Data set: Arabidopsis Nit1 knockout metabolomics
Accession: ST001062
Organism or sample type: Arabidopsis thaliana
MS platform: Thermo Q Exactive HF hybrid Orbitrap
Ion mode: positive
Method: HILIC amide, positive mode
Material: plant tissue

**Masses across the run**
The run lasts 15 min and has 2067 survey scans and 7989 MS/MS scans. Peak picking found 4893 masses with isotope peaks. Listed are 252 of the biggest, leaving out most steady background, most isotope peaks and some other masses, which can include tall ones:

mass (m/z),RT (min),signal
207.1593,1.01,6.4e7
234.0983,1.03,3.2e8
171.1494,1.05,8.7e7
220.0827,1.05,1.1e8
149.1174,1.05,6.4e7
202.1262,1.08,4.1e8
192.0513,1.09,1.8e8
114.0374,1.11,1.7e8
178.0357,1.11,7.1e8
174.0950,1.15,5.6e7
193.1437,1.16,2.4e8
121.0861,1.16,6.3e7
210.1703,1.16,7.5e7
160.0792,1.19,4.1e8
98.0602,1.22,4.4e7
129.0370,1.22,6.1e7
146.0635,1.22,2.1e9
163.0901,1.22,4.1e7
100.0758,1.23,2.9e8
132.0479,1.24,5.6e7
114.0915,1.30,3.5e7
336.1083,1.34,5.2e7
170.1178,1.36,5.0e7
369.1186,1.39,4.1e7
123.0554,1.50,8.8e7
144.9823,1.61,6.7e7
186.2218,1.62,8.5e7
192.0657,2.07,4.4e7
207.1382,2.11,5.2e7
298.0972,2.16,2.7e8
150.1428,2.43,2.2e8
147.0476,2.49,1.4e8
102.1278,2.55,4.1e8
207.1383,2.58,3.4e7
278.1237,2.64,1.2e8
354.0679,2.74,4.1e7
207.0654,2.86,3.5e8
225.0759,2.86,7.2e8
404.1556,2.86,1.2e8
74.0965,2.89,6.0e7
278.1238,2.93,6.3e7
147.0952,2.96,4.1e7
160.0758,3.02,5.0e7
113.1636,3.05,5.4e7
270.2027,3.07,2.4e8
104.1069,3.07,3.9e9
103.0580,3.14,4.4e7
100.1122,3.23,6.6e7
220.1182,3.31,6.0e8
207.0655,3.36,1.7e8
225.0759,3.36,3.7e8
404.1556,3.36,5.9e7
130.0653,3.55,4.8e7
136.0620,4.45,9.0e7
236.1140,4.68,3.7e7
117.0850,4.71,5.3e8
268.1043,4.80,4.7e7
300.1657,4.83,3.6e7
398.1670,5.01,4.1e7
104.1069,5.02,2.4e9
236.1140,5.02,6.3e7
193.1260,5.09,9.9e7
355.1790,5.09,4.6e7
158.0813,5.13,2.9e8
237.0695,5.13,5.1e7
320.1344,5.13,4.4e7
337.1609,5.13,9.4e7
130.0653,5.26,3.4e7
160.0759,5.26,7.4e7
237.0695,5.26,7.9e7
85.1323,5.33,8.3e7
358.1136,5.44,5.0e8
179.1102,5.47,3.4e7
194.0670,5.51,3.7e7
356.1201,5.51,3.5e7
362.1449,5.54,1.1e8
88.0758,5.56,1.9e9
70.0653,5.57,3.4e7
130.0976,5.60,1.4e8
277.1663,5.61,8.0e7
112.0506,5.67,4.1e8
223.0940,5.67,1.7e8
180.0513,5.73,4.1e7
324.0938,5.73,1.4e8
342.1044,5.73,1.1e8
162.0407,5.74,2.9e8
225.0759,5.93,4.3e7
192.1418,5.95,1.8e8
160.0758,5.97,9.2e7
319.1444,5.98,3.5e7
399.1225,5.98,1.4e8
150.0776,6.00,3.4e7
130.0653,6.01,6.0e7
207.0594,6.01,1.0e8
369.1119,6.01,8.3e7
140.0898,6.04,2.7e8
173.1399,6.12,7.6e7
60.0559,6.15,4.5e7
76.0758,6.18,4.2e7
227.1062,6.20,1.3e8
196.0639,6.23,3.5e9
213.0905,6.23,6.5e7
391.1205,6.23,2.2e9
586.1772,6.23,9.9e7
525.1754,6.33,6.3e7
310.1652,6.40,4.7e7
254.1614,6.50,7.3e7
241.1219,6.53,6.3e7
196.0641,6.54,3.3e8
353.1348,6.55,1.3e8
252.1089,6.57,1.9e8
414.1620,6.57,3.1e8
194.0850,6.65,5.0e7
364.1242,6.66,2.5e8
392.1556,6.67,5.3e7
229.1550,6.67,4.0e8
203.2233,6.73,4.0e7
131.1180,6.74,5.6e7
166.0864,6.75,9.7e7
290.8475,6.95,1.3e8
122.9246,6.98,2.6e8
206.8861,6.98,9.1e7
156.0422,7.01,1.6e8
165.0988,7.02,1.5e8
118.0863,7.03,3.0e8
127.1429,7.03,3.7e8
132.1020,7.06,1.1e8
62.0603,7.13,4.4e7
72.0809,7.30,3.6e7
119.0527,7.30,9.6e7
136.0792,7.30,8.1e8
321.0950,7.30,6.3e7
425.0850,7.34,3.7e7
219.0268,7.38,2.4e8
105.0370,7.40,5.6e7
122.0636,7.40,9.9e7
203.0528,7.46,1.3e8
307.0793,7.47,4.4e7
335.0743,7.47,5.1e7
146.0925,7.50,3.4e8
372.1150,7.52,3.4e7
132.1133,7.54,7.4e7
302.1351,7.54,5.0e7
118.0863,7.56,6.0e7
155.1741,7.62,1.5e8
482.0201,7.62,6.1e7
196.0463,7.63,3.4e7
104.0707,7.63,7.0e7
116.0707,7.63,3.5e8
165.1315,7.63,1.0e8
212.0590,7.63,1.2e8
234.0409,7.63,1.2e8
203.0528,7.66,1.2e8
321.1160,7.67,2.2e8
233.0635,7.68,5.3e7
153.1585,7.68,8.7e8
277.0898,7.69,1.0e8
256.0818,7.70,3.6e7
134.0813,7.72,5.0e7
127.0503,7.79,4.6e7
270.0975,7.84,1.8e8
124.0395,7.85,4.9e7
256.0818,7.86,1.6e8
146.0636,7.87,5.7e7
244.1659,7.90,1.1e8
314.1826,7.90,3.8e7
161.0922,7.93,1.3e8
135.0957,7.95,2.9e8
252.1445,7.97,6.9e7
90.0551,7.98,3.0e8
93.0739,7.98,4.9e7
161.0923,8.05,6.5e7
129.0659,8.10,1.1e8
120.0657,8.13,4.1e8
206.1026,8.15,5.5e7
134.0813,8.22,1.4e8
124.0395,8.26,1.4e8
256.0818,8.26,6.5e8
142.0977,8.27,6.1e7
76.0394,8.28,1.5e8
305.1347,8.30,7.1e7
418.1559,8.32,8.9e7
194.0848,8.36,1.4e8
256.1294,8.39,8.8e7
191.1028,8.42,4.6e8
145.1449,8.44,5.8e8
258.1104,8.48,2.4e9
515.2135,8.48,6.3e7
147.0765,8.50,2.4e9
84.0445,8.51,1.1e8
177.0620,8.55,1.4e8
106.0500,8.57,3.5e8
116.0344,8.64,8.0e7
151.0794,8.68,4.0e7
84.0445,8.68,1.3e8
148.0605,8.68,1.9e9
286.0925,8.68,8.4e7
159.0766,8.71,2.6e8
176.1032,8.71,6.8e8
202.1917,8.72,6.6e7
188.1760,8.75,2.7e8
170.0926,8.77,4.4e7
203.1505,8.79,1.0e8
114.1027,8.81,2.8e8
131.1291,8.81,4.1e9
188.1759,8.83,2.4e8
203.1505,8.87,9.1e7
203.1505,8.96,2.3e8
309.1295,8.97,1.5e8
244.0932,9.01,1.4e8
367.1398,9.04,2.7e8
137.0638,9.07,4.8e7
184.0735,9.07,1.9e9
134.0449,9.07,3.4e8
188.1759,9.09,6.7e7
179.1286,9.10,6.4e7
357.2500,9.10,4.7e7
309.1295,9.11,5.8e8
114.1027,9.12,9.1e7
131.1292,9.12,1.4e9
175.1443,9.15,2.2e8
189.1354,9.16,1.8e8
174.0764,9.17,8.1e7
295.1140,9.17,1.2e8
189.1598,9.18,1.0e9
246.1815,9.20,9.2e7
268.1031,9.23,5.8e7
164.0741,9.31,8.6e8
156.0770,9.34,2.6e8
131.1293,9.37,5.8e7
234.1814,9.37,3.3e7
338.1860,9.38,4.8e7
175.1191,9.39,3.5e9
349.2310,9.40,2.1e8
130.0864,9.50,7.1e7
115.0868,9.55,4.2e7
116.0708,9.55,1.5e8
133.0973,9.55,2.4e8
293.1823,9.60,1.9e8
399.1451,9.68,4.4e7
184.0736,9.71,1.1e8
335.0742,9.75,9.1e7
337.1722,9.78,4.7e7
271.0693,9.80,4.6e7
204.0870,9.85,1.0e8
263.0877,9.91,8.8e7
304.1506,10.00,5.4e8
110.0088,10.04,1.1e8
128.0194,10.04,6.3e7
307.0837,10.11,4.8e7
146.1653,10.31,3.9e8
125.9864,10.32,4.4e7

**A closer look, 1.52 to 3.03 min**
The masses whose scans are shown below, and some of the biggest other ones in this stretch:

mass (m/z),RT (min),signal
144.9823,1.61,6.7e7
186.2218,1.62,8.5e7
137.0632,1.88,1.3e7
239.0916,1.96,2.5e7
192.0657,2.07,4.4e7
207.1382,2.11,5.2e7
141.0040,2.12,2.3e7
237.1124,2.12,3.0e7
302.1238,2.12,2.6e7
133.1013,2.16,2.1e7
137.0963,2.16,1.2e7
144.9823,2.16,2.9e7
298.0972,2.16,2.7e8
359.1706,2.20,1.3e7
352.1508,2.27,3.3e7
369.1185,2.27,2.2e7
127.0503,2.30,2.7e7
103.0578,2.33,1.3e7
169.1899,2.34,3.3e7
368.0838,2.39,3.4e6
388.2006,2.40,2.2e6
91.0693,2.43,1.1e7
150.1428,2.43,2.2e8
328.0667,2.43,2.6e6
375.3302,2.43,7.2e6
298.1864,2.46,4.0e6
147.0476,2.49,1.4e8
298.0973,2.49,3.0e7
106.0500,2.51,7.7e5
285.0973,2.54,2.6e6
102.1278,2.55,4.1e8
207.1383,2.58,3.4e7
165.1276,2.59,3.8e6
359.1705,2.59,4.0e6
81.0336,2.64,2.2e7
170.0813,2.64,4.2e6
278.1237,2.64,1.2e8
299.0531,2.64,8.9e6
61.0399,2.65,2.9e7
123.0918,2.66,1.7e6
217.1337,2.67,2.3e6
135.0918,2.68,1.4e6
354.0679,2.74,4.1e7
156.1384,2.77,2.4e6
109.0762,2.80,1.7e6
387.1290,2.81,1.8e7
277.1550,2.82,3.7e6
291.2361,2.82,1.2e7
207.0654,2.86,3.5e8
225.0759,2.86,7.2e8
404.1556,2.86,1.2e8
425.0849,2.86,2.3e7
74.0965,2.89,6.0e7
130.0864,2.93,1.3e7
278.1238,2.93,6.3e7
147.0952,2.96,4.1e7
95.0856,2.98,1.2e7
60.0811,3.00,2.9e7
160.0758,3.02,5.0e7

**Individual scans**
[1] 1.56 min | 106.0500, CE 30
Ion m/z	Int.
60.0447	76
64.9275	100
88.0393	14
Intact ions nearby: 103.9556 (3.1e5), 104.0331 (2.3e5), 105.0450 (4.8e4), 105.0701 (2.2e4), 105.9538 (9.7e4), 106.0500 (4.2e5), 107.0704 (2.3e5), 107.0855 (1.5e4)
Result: Ion C3H8NO3+, likely [M+H]+ of C3H7NO3; structure open. Some main peaks are unassigned, so the spectrum may be mixed.

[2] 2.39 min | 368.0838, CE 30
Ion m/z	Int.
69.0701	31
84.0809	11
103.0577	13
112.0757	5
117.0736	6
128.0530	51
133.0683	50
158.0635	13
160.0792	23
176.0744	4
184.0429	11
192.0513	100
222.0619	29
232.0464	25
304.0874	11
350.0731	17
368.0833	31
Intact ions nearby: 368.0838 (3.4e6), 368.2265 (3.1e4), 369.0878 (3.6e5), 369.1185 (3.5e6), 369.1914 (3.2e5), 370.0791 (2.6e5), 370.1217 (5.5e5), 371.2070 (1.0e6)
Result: Tentative composition C13H22NO7S2+.
Peaks: m/z 69.0701 C5H9+ | m/z 84.0809 C5H10N+ | m/z 103.0577 C5H11S+ | m/z 112.0757 C6H10NO+ | m/z 117.0736 C6H13S+ | m/z 128.0530 C6H10NS+ | m/z 133.0683 C6H13OS+ | m/z 158.0635 C7H12NOS+ | m/z 160.0792 C7H14NOS+ | m/z 176.0744 C7H14NO2S+ | m/z 184.0429 C8H10NO2S+ | m/z 192.0513 C7H14NOS2+ | m/z 232.0464 C9H14NO2S2+ | m/z 350.0731 C13H20NO6S2+ | m/z 368.0833 precursor

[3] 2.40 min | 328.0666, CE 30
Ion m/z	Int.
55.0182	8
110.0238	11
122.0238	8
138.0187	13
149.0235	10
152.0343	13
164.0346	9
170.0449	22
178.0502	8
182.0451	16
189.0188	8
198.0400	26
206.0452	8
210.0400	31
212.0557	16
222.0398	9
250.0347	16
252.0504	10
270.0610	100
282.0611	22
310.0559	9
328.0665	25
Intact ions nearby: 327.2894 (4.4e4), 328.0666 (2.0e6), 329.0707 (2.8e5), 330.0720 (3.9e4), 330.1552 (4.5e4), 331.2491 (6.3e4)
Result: Ion formula C13H14NO9+; adduct and structure open.
Peaks: m/z 55.0182 C3H3O+ | m/z 110.0238 C5H4NO2+ | m/z 122.0238 C6H4NO2+ | m/z 138.0187 C6H4NO3+ | m/z 149.0235 C8H5O3+ | m/z 152.0343 C7H6NO3+ | m/z 164.0346 C8H6NO3+ | m/z 170.0449 C7H8NO4+ | m/z 178.0502 C9H8NO3+ | m/z 182.0451 C8H8NO4+ | m/z 198.0400 C8H8NO5+ | m/z 206.0452 C10H8NO4+ | m/z 210.0400 C9H8NO5+ | m/z 212.0557 C9H10NO5+ | m/z 222.0398 C10H8NO5+ | m/z 250.0347 C11H8NO6+ | m/z 252.0504 C11H10NO6+ | m/z 270.0610 C11H12NO7+ | m/z 282.0611 C12H12NO7+ | m/z 310.0559 C13H12NO8+ | m/z 328.0665 precursor

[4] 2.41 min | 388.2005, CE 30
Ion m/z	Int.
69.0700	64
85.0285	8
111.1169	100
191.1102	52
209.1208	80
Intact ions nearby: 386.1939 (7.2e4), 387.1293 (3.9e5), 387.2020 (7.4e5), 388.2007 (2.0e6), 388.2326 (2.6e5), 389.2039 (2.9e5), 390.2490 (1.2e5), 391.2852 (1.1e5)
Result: Ion C15H34NO8S+, likely [M+NH4]+ of C15H30O8S; structure open.
Peaks: m/z 69.0700 C5H9+ | m/z 85.0285 C4H5O2+ | m/z 111.1169 C8H15+ | m/z 191.1102 C9H19O2S+ | m/z 209.1208 C9H21O3S+

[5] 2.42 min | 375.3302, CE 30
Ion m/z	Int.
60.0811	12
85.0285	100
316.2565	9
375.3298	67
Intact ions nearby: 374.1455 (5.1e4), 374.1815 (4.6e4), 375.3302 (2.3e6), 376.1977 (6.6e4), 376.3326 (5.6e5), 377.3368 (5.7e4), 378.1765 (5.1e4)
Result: Small ions: 85.0285 C4H5O2+, 60.0811 C3H10N+. Commonly read as 85.0285 (the acylcarnitine marker), though other structures fit.

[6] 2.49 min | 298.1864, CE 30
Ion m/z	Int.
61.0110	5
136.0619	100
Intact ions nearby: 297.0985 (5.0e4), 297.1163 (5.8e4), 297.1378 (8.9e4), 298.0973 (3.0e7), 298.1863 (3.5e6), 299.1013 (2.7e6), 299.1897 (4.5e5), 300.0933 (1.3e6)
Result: Ion formula C12H28NO7+; adduct and structure open. This scan alone may not settle the call. The spectrum may be mixed.

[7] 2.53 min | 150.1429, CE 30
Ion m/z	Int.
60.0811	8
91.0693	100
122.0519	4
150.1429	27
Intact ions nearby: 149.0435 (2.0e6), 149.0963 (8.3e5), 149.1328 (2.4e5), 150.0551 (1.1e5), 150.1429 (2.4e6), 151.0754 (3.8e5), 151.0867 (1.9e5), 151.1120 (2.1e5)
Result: Neutral losses: C3H9N to 91.0693.

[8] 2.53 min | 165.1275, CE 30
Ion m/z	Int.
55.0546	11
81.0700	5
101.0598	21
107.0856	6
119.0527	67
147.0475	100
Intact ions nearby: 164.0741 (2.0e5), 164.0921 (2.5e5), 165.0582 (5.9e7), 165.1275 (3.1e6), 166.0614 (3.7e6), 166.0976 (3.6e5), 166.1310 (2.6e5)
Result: Tentative composition C11H17O+. Some main peaks are unassigned, so the spectrum may be mixed. The spectrum may be mixed.

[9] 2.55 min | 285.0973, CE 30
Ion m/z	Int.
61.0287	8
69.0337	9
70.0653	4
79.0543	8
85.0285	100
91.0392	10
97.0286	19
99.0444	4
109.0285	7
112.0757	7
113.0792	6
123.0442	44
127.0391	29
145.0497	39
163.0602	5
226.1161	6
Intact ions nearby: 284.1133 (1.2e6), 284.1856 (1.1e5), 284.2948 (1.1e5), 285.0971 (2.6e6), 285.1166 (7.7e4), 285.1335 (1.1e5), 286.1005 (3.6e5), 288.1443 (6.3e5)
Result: [M+H]+ of C13H16O7; a weak lead is Benzoyl-beta-D-glucoside, O=C(OC1OC(CO)C(O)C(O)C1O)c1ccccc1 or something close to it. Likely class: Organooxygen compounds.
Peaks: m/z 61.0287 C2H5O2+ | m/z 69.0337 C4H5O+ | m/z 79.0543 C6H7+ | m/z 85.0285 C4H5O2+ | m/z 91.0392 C3H7O3+ | m/z 97.0286 C5H5O2+ | m/z 99.0444 C5H7O2+ | m/z 109.0285 C6H5O2+ | m/z 123.0442 C7H7O2+ | m/z 127.0391 C6H7O3+ | m/z 145.0497 C6H9O4+ | m/z 163.0602 C6H11O5+

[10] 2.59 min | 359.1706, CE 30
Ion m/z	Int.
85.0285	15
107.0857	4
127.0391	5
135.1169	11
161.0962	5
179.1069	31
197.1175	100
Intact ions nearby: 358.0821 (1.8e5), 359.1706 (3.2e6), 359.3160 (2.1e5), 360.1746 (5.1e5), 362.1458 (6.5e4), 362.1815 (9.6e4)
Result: [M+H]+ of C17H26O8; a weak lead is CC1(C)CC(OC2OC(CO)C(O)C(O)C2O)CC2(C)OC(=O)C=C12 or something close to it. Likely class: Organooxygen compounds.
Peaks: m/z 85.0285 C4H5O2+ | m/z 107.0857 C8H11+ | m/z 127.0391 C6H7O3+ | m/z 135.1169 C10H15+ | m/z 161.0962 C11H13O+ | m/z 179.1069 C11H15O2+ | m/z 197.1175 C11H17O3+

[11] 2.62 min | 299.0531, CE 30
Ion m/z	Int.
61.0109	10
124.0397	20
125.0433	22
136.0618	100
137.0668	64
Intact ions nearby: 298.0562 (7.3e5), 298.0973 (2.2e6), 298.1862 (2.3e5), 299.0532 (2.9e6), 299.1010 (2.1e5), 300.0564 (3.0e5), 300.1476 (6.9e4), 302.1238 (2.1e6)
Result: Small ions: 124.0397 C6H6NO2+.

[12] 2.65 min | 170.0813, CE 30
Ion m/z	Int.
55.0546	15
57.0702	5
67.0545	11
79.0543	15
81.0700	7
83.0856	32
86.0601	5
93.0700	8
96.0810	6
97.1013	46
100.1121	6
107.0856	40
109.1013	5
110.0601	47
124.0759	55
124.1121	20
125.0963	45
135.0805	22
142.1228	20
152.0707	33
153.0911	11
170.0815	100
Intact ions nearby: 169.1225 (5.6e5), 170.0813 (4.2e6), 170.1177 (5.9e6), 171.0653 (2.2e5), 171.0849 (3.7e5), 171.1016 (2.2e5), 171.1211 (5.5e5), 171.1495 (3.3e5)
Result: Ion C8H12NO3+, likely [M+H]+ of C8H11NO3; structure open. The spectrum may be mixed.
Peaks: m/z 55.0546 C4H7+ | m/z 57.0702 C4H9+ | m/z 67.0545 C5H7+ | m/z 79.0543 C6H7+ | m/z 81.0700 C6H9+ | m/z 83.0856 C6H11+ | m/z 86.0601 C4H8NO+ | m/z 93.0700 C7H9+ | m/z 96.0810 C6H10N+ | m/z 110.0601 C6H8NO+ | m/z 124.0759 C7H10NO+ | m/z 152.0707 C8H10NO2+ | m/z 170.0815 precursor

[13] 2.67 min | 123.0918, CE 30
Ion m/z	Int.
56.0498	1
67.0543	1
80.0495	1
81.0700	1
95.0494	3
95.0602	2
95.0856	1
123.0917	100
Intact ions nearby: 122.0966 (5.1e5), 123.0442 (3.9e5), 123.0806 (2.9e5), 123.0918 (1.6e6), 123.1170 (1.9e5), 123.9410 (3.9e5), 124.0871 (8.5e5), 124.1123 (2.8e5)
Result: Tentative composition C7H11N2+.
Peaks: m/z 56.0498 C3H6N+ | m/z 67.0543 C5H7+ | m/z 80.0495 C5H6N+ | m/z 81.0700 C6H9+ | m/z 95.0602 C5H7N2+ | m/z 123.0917 precursor

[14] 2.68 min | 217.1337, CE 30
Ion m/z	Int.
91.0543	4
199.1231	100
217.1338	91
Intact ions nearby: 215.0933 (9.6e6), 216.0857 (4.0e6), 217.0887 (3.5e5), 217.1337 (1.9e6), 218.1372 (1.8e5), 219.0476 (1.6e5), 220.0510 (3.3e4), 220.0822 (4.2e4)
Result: Ion C13H17N2O+, likely [M+H]+ of C13H16N2O; structure open.
Peaks: m/z 91.0543 C7H7+ | m/z 199.1231 C13H15N2+ | m/z 217.1338 precursor

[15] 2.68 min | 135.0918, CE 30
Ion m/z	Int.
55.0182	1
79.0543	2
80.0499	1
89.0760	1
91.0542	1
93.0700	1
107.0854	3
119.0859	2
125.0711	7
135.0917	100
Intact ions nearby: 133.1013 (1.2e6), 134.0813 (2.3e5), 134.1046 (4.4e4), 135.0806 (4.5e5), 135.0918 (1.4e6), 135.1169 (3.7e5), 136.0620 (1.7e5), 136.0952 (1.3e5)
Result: Tentative composition C8H11N2+.

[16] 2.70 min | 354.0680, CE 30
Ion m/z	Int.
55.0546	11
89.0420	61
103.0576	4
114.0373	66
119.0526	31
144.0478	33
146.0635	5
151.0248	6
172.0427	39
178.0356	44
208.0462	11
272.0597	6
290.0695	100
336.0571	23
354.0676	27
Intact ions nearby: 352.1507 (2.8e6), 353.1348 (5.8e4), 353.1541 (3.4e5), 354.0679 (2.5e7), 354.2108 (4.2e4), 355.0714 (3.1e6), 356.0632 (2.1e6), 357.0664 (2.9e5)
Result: Neutral losses: H2O to 336.0571, C6H8O6 to 178.0356. Formula candidates: C12H20NO7S2+ 0.67. Assuming C12H20NO7S2+: fragment formulas: 336.0571 C12H18NO6S2+, 290.0695 C11H16NO6S+, 272.0597 C11H14NO5S+, 172.0427 C7H10NO2S+, 146.0635 C6H12NOS+, 144.0478 C6H10NOS+, 119.0526 C5H11OS+, 114.0373 C5H8NS+, 103.0576 C5H11S+, 89.0420 C4H9S+, 55.0546 C4H7+.

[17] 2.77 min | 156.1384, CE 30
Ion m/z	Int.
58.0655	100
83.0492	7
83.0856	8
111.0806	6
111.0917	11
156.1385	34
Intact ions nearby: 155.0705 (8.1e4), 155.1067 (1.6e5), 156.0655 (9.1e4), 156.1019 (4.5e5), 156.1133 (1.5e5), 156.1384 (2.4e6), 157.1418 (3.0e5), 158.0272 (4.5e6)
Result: Likely Triacetonamine, CC1(C)CC(=O)CC(C)(C)N1 (C9H17NO, [M+H]+).
Peaks: m/z 58.0655 C3H8N+ | m/z 83.0492 C5H7O+ | m/z 83.0856 C6H11+ | m/z 111.0806 C7H11O+ | m/z 156.1385 precursor
Possible structures for C9H17NO [M+H]+ (probability): Triacetonamine, CC1(C)CC(=O)CC(C)(C)N1 0.83 | other 0.17

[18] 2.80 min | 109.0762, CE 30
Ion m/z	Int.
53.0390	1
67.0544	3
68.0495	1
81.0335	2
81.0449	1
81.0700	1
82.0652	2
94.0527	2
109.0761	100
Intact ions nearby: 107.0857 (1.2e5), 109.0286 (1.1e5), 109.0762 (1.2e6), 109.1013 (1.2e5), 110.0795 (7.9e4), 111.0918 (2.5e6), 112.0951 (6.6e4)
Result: Ion formula C6H9N2+; adduct and structure open.
Peaks: m/z 53.0390 C4H5+ | m/z 67.0544 C5H7+ | m/z 68.0495 C4H6N+ | m/z 81.0449 C4H5N2+ | m/z 82.0652 C5H8N+ | m/z 94.0527 C5H6N2+• | m/z 109.0761 precursor

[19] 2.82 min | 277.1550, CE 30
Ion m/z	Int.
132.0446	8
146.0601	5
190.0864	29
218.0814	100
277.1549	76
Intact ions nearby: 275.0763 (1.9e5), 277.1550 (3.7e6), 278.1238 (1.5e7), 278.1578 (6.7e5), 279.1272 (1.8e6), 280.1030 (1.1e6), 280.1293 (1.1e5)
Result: Ion C15H21N2O3+, likely [M]+ of C15H21N2O3; structure open.
Peaks: m/z 132.0446 C8H6NO+ | m/z 146.0601 C9H8NO+ | m/z 190.0864 C11H12NO2+ | m/z 218.0814 C12H12NO3+ | m/z 277.1549 precursor
Possible structures for C15H21N2O3 [M]+ (probability): C[N+](C)(C)CCOC(=O)CC1C(=O)Nc2ccccc21 (in silico) 0.13 | other 0.87

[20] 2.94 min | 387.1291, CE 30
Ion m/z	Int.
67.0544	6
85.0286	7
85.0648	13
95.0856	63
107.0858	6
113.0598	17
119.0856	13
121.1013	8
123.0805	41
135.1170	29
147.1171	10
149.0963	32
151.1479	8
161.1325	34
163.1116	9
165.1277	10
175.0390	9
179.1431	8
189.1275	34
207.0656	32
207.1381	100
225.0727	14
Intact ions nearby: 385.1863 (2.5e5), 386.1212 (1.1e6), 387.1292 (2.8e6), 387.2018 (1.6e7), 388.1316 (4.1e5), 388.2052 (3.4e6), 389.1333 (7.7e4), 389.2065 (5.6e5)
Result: [M+H]+ of C17H22O10; a weak lead is Sinapoylhexoside, COc1cc(C=CC(=O)OC2OC(CO)C(O)C(O)C2O)cc(OC)c1O or something close to it. The spectrum may be mixed.
Peaks: m/z 67.0544 C5H7+ | m/z 85.0286 C4H5O2+ | m/z 85.0648 C5H9O+ | m/z 95.0856 C7H11+ | m/z 107.0858 C8H11+ | m/z 113.0598 C6H9O2+ | m/z 119.0856 C9H11+ | m/z 121.1013 C9H13+ | m/z 123.0805 C8H11O+ | m/z 135.1170 C10H15+ | m/z 147.1171 C11H15+ | m/z 149.0963 C10H13O+ | m/z 151.1479 C11H19+ | m/z 161.1325 C12H17+ | m/z 163.1116 C11H15O+ | m/z 165.1277 C11H17O+ | m/z 175.0390 C10H7O3+ | m/z 179.1431 C12H19O+ | m/z 189.1275 C13H17O+ | m/z 207.0656 C11H11O4+ | m/z 207.1381 C13H19O2+

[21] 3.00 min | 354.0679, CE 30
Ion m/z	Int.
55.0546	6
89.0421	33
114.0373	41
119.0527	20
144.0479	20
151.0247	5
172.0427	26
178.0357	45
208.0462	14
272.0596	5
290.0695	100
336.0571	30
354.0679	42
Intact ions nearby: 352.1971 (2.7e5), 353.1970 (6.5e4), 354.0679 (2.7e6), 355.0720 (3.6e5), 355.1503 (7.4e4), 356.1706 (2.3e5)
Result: Neutral losses: H2O to 336.0571, C6H8O6 to 178.0357. Small ions: 55.0546 C4H7+. Formula candidates: C12H20NO7S2+ 0.25.

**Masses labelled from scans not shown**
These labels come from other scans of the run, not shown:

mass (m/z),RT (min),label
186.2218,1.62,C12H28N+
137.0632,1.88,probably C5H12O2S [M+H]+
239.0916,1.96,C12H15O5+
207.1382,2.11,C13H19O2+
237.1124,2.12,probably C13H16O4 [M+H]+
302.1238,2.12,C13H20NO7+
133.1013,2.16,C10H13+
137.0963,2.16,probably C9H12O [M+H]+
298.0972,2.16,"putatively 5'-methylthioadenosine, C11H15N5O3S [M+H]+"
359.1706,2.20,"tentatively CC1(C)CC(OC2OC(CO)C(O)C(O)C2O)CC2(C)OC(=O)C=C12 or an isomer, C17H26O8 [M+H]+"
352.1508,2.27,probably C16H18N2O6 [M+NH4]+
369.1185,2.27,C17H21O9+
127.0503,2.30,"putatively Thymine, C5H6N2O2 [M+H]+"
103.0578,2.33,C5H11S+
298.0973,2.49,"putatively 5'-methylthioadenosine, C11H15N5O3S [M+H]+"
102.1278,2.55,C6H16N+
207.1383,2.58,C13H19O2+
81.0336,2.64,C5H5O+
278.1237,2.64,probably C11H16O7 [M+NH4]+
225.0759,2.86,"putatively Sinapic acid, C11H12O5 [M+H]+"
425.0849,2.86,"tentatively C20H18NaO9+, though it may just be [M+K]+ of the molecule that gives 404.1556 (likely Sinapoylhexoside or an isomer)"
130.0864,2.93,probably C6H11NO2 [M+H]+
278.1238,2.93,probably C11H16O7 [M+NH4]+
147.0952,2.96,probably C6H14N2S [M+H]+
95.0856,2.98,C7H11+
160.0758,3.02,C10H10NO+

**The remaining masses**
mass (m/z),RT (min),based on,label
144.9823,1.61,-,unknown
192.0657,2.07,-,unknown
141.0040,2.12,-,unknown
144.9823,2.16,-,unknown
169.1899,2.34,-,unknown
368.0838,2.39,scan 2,tentatively C13H22NO7S2+
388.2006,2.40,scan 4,probably C15H30O8S [M+NH4]+
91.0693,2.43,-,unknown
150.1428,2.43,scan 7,unknown
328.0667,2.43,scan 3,C13H14NO9+
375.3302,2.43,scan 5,unknown
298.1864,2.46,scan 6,probably C12H28NO7+ (the spectrum may be mixed)
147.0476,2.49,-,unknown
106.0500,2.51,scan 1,probably C3H7NO3 [M+H]+ (the spectrum may be mixed)
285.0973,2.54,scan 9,"tentatively Benzoyl-beta-D-glucoside or an isomer, C13H16O7 [M+H]+"
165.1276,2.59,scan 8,tentatively C11H17O+ (the spectrum may be mixed)
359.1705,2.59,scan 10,"tentatively CC1(C)CC(OC2OC(CO)C(O)C(O)C2O)CC2(C)OC(=O)C=C12 or an isomer, C17H26O8 [M+H]+"
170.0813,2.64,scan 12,probably C8H11NO3 [M+H]+ (the spectrum may be mixed)
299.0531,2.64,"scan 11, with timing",probably [M+K]+ of the molecule that gives 278.1237 (C11H16O7)
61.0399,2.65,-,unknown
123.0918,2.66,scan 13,tentatively C7H11N2+
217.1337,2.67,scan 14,probably C13H16N2O [M+H]+
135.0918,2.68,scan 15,tentatively C8H11N2+
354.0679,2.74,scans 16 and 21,unknown
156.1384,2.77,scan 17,"likely Triacetonamine, C9H17NO [M+H]+, usually a lab contaminant"
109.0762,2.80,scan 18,C6H9N2+
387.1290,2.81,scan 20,"tentatively Sinapoylhexoside or an isomer, C17H22O10 [M+H]+ (the spectrum may be mixed)"
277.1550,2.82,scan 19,probably C15H21N2O3 [M]+
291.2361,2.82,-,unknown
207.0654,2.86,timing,probably [M+H-H2O]+ of the molecule that gives 225.0759 (putatively Sinapic acid)
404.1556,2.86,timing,probably [M+NH4]+ of the molecule that gives 387.1290 (tentatively Sinapoylhexoside or an isomer)
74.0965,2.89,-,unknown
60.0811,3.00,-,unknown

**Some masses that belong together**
- At 2.64 min, 2 masses probably come from one molecule, C11H16O7: 278.1237 [M+NH4]+ and 299.0531 [M+K]+.
- At 2.81 min, 2 masses probably come from one molecule, tentatively Sinapoylhexoside or an isomer (C17H22O10): 387.1290 [M+H]+ and 404.1556 [M+NH4]+.
- At 2.86 min, 2 masses probably come from one molecule, putatively Sinapic acid (C11H12O5): 225.0759 [M+H]+ and 207.0654 [M+H-H2O]+.